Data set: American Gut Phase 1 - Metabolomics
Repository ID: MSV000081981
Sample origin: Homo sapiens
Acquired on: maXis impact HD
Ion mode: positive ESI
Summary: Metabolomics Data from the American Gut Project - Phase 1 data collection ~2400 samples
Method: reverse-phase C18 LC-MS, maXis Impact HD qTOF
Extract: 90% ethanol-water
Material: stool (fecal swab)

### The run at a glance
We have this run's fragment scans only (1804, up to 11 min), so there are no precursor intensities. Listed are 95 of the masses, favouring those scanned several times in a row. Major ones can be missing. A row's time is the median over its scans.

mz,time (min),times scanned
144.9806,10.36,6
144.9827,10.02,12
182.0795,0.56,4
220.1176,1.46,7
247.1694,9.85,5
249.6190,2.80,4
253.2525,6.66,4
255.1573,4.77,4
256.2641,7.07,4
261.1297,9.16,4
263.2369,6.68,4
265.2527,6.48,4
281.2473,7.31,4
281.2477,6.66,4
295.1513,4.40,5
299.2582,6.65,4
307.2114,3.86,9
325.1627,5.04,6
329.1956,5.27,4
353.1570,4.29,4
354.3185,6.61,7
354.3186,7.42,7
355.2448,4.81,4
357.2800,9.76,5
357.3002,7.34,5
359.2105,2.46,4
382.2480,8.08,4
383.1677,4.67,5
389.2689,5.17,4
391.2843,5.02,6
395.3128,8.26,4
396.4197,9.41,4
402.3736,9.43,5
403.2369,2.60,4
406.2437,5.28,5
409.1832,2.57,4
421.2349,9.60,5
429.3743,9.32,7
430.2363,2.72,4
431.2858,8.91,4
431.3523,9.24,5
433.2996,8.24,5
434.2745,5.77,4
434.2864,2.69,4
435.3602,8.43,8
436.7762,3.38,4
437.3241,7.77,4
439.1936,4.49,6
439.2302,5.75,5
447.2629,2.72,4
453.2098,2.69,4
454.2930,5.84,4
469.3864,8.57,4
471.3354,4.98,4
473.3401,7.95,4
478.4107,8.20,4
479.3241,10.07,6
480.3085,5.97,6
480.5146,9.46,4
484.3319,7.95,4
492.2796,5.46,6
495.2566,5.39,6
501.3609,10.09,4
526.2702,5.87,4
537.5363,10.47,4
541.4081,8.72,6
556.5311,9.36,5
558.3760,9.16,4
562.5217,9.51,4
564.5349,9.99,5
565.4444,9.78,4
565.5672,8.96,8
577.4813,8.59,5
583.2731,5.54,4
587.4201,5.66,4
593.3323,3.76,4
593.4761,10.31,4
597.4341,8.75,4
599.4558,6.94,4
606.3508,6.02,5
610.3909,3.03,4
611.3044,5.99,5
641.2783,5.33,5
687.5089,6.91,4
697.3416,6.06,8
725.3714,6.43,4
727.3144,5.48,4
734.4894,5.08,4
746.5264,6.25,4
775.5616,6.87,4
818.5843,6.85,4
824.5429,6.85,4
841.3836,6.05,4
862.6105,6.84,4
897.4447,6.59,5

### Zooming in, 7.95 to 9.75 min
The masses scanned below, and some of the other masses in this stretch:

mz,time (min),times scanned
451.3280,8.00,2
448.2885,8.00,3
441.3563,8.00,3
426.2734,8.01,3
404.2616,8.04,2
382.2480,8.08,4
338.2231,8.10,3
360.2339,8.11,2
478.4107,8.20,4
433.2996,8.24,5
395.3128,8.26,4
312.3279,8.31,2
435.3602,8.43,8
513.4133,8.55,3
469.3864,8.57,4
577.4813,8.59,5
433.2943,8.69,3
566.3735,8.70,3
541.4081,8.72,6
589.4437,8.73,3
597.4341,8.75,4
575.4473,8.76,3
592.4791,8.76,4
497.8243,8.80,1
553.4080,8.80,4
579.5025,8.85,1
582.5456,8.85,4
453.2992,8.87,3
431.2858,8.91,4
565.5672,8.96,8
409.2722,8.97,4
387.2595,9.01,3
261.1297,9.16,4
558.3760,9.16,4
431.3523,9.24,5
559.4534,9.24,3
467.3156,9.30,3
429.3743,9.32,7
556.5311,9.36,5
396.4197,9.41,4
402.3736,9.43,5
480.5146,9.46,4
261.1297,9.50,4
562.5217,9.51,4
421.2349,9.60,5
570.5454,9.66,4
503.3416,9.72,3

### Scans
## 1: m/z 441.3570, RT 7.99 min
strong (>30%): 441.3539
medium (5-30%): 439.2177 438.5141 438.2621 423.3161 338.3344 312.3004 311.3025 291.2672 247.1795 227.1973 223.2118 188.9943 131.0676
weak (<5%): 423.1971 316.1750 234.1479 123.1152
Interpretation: Ion formula probably C26H49O5+. A better scan would help confirm this.

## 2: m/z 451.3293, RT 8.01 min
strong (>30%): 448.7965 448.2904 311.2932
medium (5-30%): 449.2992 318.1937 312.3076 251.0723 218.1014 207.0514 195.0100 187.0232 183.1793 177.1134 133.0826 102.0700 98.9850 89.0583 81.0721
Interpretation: Ion formula probably C27H44N2NaO2+. This ion alone may not settle the call.

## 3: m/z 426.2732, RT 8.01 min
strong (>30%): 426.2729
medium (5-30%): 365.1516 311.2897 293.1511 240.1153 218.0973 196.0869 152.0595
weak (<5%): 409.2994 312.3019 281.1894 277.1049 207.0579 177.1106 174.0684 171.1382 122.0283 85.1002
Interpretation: Fragments with one fitting formula: 171.1382 C10H19O2+, 85.1002 C6H13+.

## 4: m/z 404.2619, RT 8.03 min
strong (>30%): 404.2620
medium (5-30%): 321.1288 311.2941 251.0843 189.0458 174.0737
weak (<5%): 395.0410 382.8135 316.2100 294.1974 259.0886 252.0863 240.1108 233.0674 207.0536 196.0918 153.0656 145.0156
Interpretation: Unknown.

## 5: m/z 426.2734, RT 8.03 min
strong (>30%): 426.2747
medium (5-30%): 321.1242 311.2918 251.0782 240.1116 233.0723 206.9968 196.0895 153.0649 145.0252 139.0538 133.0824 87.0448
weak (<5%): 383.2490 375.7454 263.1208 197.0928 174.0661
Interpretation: Fragments with one fitting formula: 87.0448 C4H7O2+.

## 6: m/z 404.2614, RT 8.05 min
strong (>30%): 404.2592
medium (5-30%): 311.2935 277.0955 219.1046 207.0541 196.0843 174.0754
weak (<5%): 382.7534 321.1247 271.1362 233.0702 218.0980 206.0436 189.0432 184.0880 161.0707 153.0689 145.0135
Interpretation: Fragments with one fitting formula: 145.0135 C5H5O5+.

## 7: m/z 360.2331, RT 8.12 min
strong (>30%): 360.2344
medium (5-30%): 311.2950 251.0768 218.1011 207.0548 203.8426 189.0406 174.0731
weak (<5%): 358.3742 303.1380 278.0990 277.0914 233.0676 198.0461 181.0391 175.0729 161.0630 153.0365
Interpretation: Unknown.

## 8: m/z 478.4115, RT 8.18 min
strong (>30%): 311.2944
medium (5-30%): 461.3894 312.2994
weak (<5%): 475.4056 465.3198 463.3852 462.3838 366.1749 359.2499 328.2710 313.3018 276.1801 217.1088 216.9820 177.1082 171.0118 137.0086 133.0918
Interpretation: The ion is C26H56NO6+. Some main peaks are unassigned, so the spectrum may be mixed.

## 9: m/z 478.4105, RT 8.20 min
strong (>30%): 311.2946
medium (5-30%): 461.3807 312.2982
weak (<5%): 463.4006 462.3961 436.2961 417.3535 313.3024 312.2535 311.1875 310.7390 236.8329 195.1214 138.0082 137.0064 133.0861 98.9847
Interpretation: The ion is C26H56NO6+. Some main peaks are unassigned, so the spectrum may be mixed.

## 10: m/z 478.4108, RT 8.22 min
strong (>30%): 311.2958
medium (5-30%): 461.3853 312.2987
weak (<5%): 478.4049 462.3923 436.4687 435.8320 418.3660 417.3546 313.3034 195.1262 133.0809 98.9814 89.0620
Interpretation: The ion is C26H56NO6+. Some main peaks are unassigned, so the spectrum may be mixed.

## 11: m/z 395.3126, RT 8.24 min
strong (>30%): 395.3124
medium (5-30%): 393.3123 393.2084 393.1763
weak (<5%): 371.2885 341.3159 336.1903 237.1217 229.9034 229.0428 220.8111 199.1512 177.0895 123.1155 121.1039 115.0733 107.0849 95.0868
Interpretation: Ion formula probably C24H43O4+. A better scan would help confirm this.

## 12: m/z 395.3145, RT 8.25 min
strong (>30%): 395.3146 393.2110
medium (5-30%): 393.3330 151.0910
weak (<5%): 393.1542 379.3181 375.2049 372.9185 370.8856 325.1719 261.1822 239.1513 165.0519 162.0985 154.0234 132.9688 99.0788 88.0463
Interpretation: Ion formula probably C24H43O4+. A better scan would help confirm this.

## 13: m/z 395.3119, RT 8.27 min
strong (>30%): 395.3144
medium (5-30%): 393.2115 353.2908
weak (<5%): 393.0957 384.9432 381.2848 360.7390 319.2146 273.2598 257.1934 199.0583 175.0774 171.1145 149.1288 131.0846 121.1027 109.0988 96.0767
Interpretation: Ion formula probably C22H44NaO4+. This ion alone may not settle the call.

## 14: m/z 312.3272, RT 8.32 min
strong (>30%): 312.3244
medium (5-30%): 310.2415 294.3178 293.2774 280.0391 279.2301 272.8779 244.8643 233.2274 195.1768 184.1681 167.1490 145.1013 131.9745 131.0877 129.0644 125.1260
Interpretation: Ion formula probably C20H42NO+. A better scan would help confirm this.

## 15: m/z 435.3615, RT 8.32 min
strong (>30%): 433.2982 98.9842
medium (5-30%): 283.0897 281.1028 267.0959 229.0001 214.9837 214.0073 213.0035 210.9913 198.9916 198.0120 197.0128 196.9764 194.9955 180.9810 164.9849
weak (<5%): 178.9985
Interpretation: Ion formula probably C24H52O4P+. A better scan would help confirm this. Some main peaks are unassigned, so the spectrum may be mixed.

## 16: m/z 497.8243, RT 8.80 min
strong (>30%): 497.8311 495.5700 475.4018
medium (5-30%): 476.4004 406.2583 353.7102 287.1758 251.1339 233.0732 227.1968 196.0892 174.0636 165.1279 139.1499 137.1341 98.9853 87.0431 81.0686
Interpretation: Fragments with one fitting formula: 165.1279 C11H17O+, 87.0431 C4H7O2+.

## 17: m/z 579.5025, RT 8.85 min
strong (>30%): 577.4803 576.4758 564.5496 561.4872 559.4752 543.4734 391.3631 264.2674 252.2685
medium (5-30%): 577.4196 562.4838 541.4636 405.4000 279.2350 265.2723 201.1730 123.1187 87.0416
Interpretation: Unknown.

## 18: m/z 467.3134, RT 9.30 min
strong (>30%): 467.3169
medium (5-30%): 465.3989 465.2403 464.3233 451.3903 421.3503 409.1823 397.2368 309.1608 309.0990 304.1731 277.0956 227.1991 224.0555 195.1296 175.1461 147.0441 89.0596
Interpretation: Fragments with one fitting formula: 89.0596 C4H9O2+. Possible markers: 89.0596 (polyethylene glycol unit).

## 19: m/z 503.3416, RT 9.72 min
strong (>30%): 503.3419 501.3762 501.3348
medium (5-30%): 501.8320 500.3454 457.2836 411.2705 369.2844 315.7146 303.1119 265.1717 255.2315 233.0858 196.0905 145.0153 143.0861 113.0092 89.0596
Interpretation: Fragments with one fitting formula: 143.0861 C11H11+, 89.0596 C4H9O2+. Possible markers: 89.0596 (polyethylene glycol unit).

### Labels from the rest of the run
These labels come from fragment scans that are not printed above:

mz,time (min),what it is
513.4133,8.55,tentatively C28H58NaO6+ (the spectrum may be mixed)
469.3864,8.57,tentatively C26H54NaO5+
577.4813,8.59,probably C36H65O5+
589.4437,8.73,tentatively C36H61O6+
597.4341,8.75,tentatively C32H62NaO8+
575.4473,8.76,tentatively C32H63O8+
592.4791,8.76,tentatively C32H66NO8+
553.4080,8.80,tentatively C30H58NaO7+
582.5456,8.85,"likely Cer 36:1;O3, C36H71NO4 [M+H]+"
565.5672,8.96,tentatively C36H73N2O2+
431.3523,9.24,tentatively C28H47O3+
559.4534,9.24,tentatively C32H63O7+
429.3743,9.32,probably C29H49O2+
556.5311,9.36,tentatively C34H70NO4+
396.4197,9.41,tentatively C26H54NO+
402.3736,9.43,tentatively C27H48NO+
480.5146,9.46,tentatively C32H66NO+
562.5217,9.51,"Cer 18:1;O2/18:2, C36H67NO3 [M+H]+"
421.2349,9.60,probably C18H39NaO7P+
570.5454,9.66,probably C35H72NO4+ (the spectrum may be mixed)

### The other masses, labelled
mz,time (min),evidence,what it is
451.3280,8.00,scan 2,tentatively C27H44N2NaO2+
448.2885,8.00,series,"probably an ethoxylated polymer, one of a series 44.026 Da apart in neutral mass"
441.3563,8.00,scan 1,tentatively C26H49O5+
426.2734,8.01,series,"probably an ethoxylated polymer, one of a series 44.026 Da apart in neutral mass"
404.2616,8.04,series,"probably an ethoxylated polymer, one of a series 44.026 Da apart in neutral mass"
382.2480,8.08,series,"probably an ethoxylated polymer, one of a series 44.026 Da apart in neutral mass"
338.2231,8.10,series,"probably an ethoxylated polymer, one of a series 44.026 Da apart in neutral mass"
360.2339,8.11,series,"probably an ethoxylated polymer, one of a series 44.026 Da apart in neutral mass"
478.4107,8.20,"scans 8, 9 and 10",probably C26H56NO6+ (the spectrum may be mixed)
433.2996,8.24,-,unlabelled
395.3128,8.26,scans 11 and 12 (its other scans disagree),tentatively C24H43O4+
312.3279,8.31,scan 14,tentatively C20H42NO+
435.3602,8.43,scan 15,tentatively C24H52O4P+ (the spectrum may be mixed)
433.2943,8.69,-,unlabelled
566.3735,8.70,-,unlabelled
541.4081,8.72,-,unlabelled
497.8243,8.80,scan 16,unlabelled
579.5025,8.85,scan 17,unlabelled
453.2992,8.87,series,"probably an ethoxylated polymer, one of a series 44.026 Da apart in neutral mass"
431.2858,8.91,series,"probably an ethoxylated polymer, one of a series 44.026 Da apart in neutral mass"
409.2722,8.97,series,"probably an ethoxylated polymer, one of a series 44.026 Da apart in neutral mass"
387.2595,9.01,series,"probably an ethoxylated polymer, one of a series 44.026 Da apart in neutral mass"
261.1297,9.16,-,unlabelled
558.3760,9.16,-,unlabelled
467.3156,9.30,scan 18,unlabelled
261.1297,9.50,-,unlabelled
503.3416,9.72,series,"probably an ethoxylated polymer, one of a series 44.026 Da apart in neutral mass"